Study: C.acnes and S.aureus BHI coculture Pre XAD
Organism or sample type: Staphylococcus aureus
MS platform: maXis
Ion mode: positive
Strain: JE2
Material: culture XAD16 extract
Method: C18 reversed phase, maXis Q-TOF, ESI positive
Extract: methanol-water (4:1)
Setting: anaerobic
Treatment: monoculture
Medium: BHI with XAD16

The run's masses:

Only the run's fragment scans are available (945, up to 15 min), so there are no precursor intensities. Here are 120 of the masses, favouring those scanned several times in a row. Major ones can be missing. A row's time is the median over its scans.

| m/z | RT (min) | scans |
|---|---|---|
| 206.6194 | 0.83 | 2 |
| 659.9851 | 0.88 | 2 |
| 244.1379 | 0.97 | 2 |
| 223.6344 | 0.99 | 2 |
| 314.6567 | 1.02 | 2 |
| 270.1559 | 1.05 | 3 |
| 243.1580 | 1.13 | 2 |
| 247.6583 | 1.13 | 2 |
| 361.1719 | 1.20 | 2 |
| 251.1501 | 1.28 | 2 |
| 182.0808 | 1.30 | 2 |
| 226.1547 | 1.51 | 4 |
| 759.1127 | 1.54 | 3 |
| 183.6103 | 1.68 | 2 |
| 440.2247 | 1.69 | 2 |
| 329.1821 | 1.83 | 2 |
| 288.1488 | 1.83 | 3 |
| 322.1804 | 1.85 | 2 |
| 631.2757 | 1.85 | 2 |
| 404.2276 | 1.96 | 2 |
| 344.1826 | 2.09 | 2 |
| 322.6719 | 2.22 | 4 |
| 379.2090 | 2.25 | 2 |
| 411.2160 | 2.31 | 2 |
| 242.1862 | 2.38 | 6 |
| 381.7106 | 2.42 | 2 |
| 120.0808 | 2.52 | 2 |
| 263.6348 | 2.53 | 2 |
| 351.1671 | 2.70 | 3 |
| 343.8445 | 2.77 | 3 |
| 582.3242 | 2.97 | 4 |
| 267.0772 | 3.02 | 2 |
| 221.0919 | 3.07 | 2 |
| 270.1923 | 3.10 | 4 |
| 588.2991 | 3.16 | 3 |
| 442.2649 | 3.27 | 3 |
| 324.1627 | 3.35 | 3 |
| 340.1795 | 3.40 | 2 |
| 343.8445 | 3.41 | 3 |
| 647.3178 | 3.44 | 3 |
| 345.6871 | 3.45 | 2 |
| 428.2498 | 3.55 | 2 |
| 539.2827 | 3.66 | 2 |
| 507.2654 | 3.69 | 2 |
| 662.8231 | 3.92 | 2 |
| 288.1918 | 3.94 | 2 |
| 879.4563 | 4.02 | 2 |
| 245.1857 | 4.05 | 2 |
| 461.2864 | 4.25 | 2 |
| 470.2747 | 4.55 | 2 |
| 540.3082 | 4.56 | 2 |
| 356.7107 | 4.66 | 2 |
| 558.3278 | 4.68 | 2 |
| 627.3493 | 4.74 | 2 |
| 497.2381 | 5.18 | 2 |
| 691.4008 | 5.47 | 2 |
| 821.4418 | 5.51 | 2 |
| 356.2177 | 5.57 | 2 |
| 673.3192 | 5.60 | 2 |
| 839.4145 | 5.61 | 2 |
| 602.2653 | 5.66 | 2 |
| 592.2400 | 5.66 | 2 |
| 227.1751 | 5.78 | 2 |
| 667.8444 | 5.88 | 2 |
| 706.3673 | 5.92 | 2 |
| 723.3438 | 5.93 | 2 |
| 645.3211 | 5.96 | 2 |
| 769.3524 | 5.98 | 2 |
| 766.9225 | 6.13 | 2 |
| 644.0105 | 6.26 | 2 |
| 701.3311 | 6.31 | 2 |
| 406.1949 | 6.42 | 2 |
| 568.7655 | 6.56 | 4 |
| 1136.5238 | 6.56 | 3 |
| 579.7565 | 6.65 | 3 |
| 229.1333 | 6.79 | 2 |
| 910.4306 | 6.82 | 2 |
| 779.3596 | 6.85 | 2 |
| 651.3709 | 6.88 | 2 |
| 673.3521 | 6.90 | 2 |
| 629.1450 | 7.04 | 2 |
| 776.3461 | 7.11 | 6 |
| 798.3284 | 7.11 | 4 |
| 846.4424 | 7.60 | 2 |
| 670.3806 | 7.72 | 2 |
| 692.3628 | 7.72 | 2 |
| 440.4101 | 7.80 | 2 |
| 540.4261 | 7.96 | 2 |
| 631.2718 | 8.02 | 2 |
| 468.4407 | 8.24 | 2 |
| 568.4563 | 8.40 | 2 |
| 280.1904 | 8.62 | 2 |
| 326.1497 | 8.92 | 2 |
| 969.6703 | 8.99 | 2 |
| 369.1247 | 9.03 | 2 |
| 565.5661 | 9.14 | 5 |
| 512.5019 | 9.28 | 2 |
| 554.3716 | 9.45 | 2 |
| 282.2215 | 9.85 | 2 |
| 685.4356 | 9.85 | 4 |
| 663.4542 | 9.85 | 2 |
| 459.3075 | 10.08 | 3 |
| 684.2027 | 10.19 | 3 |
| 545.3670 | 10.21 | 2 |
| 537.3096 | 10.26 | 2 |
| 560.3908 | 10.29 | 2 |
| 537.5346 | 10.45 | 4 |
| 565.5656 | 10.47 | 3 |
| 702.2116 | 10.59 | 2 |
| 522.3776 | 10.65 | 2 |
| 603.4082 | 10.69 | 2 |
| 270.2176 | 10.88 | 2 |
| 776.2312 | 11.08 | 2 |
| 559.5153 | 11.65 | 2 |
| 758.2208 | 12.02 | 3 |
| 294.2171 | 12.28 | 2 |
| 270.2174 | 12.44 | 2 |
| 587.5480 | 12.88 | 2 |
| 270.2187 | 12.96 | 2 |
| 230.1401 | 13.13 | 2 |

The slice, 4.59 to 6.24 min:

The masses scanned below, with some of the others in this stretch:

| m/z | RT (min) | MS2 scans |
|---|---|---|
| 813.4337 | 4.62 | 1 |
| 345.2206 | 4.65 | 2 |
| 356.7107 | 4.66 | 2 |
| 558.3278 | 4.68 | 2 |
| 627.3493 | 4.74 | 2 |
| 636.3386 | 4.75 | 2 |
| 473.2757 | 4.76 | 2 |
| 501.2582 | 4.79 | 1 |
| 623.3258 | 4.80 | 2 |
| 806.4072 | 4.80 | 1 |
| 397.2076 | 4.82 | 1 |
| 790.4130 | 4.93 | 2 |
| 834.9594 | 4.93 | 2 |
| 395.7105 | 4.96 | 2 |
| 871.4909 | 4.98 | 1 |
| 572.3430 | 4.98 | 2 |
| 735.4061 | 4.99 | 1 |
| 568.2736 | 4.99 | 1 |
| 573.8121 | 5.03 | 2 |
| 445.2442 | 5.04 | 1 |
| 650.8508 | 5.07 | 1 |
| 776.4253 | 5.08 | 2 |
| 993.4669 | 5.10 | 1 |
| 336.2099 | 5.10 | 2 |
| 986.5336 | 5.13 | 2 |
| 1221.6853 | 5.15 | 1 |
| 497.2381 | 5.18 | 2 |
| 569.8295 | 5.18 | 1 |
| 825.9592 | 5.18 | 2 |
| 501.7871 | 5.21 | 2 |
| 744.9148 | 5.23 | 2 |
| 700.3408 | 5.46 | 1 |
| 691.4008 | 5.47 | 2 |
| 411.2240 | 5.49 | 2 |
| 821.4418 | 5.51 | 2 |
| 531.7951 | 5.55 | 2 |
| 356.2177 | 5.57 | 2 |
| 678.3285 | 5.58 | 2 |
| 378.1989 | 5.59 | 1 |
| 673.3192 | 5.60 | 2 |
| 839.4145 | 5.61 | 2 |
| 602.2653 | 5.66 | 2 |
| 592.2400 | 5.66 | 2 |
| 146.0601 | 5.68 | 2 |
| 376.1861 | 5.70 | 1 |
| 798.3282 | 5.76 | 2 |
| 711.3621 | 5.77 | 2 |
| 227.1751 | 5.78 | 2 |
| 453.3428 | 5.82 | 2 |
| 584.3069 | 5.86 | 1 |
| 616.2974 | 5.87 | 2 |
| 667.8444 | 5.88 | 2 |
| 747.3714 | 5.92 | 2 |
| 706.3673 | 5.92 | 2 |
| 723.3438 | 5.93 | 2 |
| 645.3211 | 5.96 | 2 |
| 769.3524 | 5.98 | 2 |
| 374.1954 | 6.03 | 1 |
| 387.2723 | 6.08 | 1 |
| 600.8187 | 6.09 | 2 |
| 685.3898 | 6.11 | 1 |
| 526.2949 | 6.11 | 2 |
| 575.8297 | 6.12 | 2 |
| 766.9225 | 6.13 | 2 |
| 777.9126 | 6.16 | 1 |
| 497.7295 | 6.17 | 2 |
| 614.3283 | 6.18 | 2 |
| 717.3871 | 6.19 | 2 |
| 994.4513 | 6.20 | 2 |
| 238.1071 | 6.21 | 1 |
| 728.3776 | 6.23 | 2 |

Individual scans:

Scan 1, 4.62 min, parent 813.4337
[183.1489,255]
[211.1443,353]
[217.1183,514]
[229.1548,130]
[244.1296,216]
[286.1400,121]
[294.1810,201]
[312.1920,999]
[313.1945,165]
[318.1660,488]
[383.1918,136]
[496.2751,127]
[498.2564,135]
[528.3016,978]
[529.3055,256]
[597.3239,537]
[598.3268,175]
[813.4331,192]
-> Assigned product ions: 294.1810 C15H24N3O3+, 229.1548 C11H21N2O3+, 211.1443 C11H19N2O2+, 183.1489 C10H19N2O+. Likely formula C36H60N8O13 ([M+H]+, ion C36H61N8O13+).

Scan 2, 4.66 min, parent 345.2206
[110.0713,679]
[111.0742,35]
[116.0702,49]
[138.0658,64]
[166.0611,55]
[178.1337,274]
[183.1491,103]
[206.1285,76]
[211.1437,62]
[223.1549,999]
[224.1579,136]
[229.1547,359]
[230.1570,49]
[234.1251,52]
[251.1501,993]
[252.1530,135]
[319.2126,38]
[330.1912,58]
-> Probably not a sample metabolite as such: magnesium adduct ion, MgC13H34N2O5Na+.

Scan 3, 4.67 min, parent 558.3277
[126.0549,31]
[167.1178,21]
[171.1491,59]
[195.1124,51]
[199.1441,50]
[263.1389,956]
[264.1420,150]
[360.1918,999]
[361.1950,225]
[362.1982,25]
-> Likely CC(C)C(N)C(=O)NC(C(=O)N1CCCC1C(=O)N1CCCC1C(=O)NC(Cc1ccccc1)C(=O)O)C(C)C or a close isomer (C29H43N5O6, [M+H]+). Class: Polypeptides.

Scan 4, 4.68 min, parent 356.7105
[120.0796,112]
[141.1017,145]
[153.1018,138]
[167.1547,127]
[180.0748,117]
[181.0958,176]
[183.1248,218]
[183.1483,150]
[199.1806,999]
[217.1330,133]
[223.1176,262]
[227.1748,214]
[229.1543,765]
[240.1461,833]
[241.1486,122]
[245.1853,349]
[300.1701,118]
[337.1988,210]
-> No confident formula. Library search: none.

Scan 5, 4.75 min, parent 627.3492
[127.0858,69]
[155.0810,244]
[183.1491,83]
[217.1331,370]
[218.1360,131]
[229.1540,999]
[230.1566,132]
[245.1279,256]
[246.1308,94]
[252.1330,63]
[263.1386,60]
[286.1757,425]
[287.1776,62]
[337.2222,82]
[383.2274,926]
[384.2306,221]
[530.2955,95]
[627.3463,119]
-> Fragments: 383.2274 C18H31N4O5+, 229.1540 C11H21N2O3+. [M+H]+ of C32H46N6O7; a weak lead is Isoleucine, L-prolyl-phenylalanyl-prolylglycyl-prolyl-, CCC(C)C(NC(=O)C1CCCN1C(=O)CNC(=O)C1CCCN1C(=O)C(Cc1ccccc1)NC(=O)C1CCCN1)C(=O)O or something close to it. Class: Polypeptides.

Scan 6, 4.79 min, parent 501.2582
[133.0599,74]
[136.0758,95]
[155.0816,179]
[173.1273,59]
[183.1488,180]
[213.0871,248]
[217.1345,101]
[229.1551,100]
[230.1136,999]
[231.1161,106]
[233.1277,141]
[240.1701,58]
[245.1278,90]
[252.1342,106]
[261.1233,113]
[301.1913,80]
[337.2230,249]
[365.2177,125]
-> Low-mass fragments fit 136.0758 C8H10NO+. Candidate ion formulas, none certain: C27H37N2O7+ 0.25. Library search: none.

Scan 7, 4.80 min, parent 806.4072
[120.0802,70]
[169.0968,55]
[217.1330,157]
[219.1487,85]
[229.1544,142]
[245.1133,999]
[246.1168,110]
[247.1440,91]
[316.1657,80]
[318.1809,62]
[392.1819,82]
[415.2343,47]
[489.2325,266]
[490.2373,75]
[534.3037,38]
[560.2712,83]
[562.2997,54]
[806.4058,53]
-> Fragment formulas: 247.1440 C14H19N2O2+, 229.1544 C11H21N2O3+, 217.1330 C13H17N2O+. [M+H]+ of C41H55N7O10; a weak lead is CC(NC(=O)C(NC(=O)C(N)Cc1ccccc1)C(C)C)C(=O)N1CCCC1C(=O)NC(Cc1ccccc1)C(=O)N1CCCC1C(=O)NC(CCC(=O)O)C(=O)O or something close to it. Class: Carboxylic acids and derivatives.

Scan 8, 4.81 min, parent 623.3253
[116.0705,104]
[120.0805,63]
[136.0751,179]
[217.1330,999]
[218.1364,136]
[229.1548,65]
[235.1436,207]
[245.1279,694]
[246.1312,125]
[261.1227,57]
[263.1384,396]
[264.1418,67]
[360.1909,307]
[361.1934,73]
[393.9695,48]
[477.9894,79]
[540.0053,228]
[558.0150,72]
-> Low-mass fragments fit 120.0805 C8H10N+, 116.0705 C5H10NO2+. No confident formula. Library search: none.

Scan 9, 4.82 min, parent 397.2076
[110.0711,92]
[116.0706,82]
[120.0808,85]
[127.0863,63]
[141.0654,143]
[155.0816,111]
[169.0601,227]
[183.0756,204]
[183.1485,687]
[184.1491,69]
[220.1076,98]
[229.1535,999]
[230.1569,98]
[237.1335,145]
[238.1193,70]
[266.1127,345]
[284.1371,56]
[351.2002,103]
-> Assigned product ions: 266.1127 C12H16N3O4+, 229.1535 C11H21N2O3+, 183.1485 C10H19N2O+, 169.0601 C7H9N2O3+. Likely formula C18H28N4O6 ([M+H]+, ion C18H29N4O6+). Class: Polypeptides.
Structure candidates for C18H28N4O6 [M+H]+, most likely first: CCC(C)C(NC(=O)C1CCCN1C(=O)CNC(=O)C1CCC(=O)N1)C(=O)O (in silico) (0.12); CC(C)CC(NC(=O)C1CCCN1C(=O)CNC(=O)C1CCC(=O)N1)C(=O)O (in silico) (0.06); not listed (0.82)

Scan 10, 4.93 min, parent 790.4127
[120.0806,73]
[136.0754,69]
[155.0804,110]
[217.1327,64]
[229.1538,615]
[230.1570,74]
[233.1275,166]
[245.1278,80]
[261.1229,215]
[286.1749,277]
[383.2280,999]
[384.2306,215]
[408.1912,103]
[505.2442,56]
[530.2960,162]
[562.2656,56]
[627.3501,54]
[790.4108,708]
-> Assigned product ions: 286.1749 C13H24N3O4+, 261.1229 C14H17N2O3+, 245.1278 C14H17N2O2+, 233.1275 C13H17N2O2+, 229.1538 C11H21N2O3+, 120.0806 C8H10N+. Likely CCC(C)C(NC(=O)C1CCCN1C(=O)CNC(=O)C1CCCN1C(=O)C(Cc1ccccc1)NC(=O)C1CCCN1C(=O)C(N)Cc1ccc(O)cc1)C(=O)O or a close isomer (C41H55N7O9, [M+H]+).

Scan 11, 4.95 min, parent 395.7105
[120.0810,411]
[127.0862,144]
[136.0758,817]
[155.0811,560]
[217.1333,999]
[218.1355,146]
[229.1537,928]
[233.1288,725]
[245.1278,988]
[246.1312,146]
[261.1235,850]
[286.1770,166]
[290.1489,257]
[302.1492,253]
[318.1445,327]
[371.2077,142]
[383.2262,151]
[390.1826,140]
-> Low-mass fragments fit 136.0758 C8H10NO+, 120.0810 C8H10N+. No confident formula. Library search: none.

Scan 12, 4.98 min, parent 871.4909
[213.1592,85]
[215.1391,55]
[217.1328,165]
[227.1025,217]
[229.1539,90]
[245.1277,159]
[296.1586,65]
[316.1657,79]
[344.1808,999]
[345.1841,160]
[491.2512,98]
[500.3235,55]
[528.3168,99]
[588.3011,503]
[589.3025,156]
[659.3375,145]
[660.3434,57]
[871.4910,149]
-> Likely formula C43H66N8O11 ([M+H]+, ion C43H67N8O11+).

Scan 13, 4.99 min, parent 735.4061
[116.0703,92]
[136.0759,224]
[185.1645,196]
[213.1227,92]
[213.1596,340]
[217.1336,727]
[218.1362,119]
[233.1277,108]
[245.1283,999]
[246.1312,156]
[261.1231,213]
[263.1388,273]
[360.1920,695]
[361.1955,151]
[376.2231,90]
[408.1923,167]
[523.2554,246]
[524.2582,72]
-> Peaks explained: 360.1920 C19H26N3O4+, 245.1283 C14H17N2O2+, 217.1336 C13H17N2O+, 213.1596 C11H21N2O2+. [M+H]+ of C39H54N6O8; a weak lead is CC(C)CC(N)C(=O)NC(C(=O)NC(Cc1ccc(O)cc1)C(=O)N1CCCC1C(=O)NC(Cc1ccccc1)C(=O)N1CCCC1C(=O)O)C(C)C or something close to it. Class: Polypeptides.
Structure candidates for C39H54N6O8 [M+H]+, most likely first: CC(C)CC(N)C(=O)NC(C(=O)NC(Cc1ccc(O)cc1)C(=O)N1CCCC1C(=O)NC(Cc1ccccc1)C(=O)N1CCCC1C(=O)O)C(C)C (0.38); CCC(C)C(NC(=O)C(N)C(C)C)C(=O)NC(Cc1ccc(O)cc1)C(=O)N1CCCC1C(=O)NC(Cc1ccccc1)C(=O)N1CCCC1C(=O)O (in silico) (0.03); not listed (0.59)

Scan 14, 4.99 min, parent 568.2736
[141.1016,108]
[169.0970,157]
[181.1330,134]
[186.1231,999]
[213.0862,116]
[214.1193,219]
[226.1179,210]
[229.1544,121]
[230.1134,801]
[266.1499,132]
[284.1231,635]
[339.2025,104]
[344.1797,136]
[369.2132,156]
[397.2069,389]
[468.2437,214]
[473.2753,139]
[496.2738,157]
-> Tentative composition C24H38N7O9+. The call may need more than this one scan.

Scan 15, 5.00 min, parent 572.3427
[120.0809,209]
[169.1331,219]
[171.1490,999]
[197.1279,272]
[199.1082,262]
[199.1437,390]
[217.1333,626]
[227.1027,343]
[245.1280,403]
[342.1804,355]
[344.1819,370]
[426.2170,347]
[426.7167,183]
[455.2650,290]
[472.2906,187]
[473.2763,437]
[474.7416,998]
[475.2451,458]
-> [M+H]+ of C30H45N5O6; a weak lead is CC(C)CC(NC(=O)C(Cc1ccccc1)NC(=O)C1CCCN1C(=O)C1CCCN1C(=O)C(N)C(C)C)C(=O)O or something close to it. Class: Polypeptides. This scan alone may not settle the call.

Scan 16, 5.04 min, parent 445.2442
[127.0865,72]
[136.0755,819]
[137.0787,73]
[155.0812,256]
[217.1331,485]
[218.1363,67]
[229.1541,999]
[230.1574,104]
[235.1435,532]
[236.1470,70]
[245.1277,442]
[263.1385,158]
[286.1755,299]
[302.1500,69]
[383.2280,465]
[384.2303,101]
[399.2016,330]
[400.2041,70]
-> Precursor loses C2H6O to 399.2016. Low-mass fragments fit 127.0865 C6H11N2O+. Candidate ion formulas, none certain: C23H33N4O5+ 0.22. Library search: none.

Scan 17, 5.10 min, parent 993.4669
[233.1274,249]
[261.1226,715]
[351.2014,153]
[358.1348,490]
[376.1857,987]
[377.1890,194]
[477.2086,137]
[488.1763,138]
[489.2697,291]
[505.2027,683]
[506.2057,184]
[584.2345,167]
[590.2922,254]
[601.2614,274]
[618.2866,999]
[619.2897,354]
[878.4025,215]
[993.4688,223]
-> Peaks explained: 261.1226 C14H17N2O3+, 233.1274 C13H17N2O2+. Likely formula C47H64N10O14 ([M+H]+, ion C47H65N10O14+).

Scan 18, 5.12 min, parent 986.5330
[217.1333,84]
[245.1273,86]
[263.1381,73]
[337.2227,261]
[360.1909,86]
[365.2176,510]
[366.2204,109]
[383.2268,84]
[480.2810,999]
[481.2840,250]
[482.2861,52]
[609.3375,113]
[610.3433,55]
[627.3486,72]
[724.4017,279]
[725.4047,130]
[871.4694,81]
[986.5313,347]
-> Fragments: 263.1381 C14H19N2O3+, 245.1273 C14H17N2O2+, 217.1333 C13H17N2O+. [M+H]+ of C51H71N9O11; a weak lead is CCC(C)C(NC(=O)C1CCCN1C(=O)CNC(=O)C1CCCN1C(=O)C(Cc1ccccc1)NC(=O)C1CCCN1C(=O)C(Cc1ccc(O)cc1)NC(=O)C(N)C(C)C)C(=O)N1CCCC1C(=O)O or something close to it. Class: Carboxylic acids and derivatives.

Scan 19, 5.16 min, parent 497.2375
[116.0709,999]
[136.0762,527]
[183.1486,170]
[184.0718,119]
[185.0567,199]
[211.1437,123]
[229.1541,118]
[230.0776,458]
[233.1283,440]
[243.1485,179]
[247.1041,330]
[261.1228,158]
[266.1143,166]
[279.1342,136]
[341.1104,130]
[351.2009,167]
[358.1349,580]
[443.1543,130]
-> Low-mass fragments fit 136.0762 C8H10NO+, 116.0709 C5H10NO2+. No confident formula. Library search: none.

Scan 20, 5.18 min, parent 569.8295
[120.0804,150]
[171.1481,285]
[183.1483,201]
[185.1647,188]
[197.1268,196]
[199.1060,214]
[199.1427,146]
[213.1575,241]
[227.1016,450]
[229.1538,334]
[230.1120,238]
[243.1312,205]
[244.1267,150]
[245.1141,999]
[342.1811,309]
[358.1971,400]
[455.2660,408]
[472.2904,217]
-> Low-mass fragments fit 120.0804 C8H10N+. No confident formula. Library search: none.

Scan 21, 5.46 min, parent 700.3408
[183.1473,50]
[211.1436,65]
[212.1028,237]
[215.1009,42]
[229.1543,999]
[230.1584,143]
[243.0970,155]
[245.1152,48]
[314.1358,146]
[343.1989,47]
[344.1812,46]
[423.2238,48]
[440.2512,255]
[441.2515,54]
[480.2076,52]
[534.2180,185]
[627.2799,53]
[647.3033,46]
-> Peaks explained: 243.0970 C16H13F2+, 229.1543 C11H21N2O3+. Level 4: C38H43F2N7O4 | [M+H]+.

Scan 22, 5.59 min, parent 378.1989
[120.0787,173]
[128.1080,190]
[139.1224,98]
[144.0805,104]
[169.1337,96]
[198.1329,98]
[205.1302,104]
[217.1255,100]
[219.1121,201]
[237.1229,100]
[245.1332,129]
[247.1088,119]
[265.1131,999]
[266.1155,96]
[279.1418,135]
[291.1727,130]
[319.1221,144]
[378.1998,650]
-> Low-mass fragments fit 169.1337 C9H17N2O+, 144.0805 C10H10N+, 139.1224 C8H15N2+. No confident formula. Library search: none.

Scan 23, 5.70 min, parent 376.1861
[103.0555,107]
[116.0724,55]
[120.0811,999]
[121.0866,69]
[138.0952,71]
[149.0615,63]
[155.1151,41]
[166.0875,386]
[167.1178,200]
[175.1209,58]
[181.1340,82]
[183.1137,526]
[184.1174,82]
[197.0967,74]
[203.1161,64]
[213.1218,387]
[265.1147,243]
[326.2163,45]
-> Fragments: 183.1137 C9H15N2O2+, 181.1340 C10H17N2O+, 167.1178 C9H15N2O+, 120.0811 C8H10N+. Likely formula C19H25N3O5 ([M+H]+, ion C19H26N3O5+).

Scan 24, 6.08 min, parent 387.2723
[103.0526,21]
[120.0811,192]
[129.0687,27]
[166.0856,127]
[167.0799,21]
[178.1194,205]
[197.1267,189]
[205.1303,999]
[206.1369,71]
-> Assigned ions: 205.1303 C10H18N2NaO+, 197.1267 C8H18N2NaO2+, 178.1194 C9H17NNaO+, 166.0856 C9H12NO2+, 120.0811 C8H10N+. Composition C20H36N4NaO2+; not identified further.

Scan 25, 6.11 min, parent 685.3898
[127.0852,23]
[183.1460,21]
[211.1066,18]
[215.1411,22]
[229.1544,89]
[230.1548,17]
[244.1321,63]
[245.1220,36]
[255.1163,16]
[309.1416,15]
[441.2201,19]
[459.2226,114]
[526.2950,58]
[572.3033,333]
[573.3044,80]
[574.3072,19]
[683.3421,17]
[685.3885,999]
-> Likely formula C33H54N6O8 ([M+Na]+, ion C33H54N6NaO8+). Class: Polypeptides. Another ion of the same compound would help confirm this.

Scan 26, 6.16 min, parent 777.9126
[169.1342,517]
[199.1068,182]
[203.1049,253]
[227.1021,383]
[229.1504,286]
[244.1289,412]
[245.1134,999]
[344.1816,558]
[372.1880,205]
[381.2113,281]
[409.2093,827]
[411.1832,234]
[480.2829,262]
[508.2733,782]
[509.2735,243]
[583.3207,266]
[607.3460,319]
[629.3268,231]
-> Low-mass fragments fit 169.1342 C9H17N2O+. No confident formula. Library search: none.

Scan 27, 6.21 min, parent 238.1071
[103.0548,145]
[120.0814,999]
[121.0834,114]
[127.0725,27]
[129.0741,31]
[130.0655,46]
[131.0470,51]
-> Assigned product ions: 130.0655 C9H8N+, 120.0814 C8H10N+, 103.0548 C8H7+. Best structure, with high confidence: N-lactoyl-phenylalanine, CC(O)C(=O)NC(Cc1ccccc1)C(=O)O (C12H15NO4, [M+H]+). Class: Carboxylic acids and derivatives.
Structure candidates for C12H15NO4 [M+H]+, most likely first: N-lactoyl-phenylalanine, CC(O)C(=O)NC(Cc1ccccc1)C(=O)O (0.92); not listed (0.08)

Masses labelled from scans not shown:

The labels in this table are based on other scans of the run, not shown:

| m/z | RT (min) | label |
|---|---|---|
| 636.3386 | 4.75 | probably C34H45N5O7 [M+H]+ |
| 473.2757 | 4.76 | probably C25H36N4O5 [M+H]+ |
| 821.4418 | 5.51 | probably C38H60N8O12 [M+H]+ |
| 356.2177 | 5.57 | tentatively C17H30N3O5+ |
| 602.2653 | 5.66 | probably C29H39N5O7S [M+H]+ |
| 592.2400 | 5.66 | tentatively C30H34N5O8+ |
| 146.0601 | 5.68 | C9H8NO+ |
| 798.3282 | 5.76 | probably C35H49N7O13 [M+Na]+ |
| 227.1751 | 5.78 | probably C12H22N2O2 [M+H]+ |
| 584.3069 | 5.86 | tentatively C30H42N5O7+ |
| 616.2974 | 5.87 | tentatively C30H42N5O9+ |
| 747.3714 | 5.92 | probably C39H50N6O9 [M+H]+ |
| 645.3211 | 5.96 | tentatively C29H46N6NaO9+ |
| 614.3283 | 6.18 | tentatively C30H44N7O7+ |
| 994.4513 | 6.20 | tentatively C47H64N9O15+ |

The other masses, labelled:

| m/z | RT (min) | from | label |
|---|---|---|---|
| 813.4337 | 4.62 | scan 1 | probably C36H60N8O13 [M+H]+ |
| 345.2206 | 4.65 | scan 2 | probably a magnesium adduct ion |
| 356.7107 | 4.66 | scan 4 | unlabelled |
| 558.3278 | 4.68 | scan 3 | likely CC(C)C(N)C(=O)NC(C(=O)N1CCCC1C(=O)N1CCCC1C(=O)NC(Cc1ccccc1)C(=O)O)C(C)C or an isomer, C29H43N5O6 [M+H]+ |
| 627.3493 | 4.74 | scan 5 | tentatively Isoleucine, L-prolyl-phenylalanyl-prolylglycyl-prolyl- or an isomer, C32H46N6O7 [M+H]+ |
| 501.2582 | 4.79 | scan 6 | unlabelled |
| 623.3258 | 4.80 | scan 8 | unlabelled |
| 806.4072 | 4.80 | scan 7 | tentatively CC(NC(=O)C(NC(=O)C(N)Cc1ccccc1)C(C)C)C(=O)N1CCCC1C(=O)NC(Cc1ccccc1)C(=O)N1CCCC1C(=O)NC(CCC(=O)O)C(=O)O or an isomer, C41H55N7O10 [M+H]+ |
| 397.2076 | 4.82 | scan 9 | probably C18H28N4O6 [M+H]+ |
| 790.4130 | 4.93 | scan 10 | likely CCC(C)C(NC(=O)C1CCCN1C(=O)CNC(=O)C1CCCN1C(=O)C(Cc1ccccc1)NC(=O)C1CCCN1C(=O)C(N)Cc1ccc(O)cc1)C(=O)O or an isomer, C41H55N7O9 [M+H]+ |
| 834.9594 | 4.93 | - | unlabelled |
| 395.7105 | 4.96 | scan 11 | unlabelled |
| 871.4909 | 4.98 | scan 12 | probably C43H66N8O11 [M+H]+ |
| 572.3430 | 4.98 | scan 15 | tentatively CC(C)CC(NC(=O)C(Cc1ccccc1)NC(=O)C1CCCN1C(=O)C1CCCN1C(=O)C(N)C(C)C)C(=O)O or an isomer, C30H45N5O6 [M+H]+ |
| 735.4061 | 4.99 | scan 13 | tentatively CC(C)CC(N)C(=O)NC(C(=O)NC(Cc1ccc(O)cc1)C(=O)N1CCCC1C(=O)NC(Cc1ccccc1)C(=O)N1CCCC1C(=O)O)C(C)C or an isomer, C39H54N6O8 [M+H]+ |
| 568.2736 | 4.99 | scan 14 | tentatively C24H38N7O9+ |
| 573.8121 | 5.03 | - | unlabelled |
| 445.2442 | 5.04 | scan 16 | unlabelled |
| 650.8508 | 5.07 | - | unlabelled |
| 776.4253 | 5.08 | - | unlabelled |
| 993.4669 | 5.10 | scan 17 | probably C47H64N10O14 [M+H]+ |
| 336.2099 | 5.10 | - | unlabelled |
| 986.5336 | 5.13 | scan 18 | tentatively CCC(C)C(NC(=O)C1CCCN1C(=O)CNC(=O)C1CCCN1C(=O)C(Cc1ccccc1)NC(=O)C1CCCN1C(=O)C(Cc1ccc(O)cc1)NC(=O)C(N)C(C)C)C(=O)N1CCCC1C(=O)O or an isomer, C51H71N9O11 [M+H]+ |
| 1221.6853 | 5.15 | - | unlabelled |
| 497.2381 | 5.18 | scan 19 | unlabelled |
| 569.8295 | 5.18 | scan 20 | unlabelled |
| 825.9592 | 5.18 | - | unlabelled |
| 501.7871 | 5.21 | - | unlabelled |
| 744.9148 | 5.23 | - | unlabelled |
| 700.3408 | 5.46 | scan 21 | probably C38H43F2N7O4 [M+H]+ |
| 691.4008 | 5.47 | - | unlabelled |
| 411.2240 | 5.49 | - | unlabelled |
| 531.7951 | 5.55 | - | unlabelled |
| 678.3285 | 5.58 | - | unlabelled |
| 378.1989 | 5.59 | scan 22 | unlabelled |
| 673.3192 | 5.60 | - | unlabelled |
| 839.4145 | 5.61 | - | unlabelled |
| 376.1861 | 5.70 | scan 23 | probably C19H25N3O5 [M+H]+ |
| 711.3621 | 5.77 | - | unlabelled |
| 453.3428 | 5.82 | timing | probably [2M+H]+ of the molecule that gives 227.1751 (C12H22N2O2) |
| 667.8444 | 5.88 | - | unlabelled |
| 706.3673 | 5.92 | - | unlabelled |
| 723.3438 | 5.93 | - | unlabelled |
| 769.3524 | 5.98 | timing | probably [M+Na]+ of the molecule that gives 747.3714 (C39H50N6O9) |
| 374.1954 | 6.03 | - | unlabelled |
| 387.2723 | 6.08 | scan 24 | C20H36N4NaO2+ |
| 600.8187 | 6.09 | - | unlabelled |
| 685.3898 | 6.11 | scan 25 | probably C33H54N6O8 [M+Na]+ |
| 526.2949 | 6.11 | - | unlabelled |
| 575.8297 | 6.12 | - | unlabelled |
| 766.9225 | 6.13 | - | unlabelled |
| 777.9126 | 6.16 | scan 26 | unlabelled |
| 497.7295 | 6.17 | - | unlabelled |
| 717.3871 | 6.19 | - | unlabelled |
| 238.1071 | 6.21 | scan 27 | N-lactoyl-phenylalanine, C12H15NO4 [M+H]+ |
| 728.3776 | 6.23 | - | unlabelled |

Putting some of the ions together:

- At 5.78 min, 2 masses probably come from one molecule, C12H22N2O2: 227.1751 [M+H]+ and 453.3428 [2M+H]+.
- At 5.92 min, 2 masses probably come from one molecule, C39H50N6O9: 747.3714 [M+H]+ and 769.3524 [M+Na]+.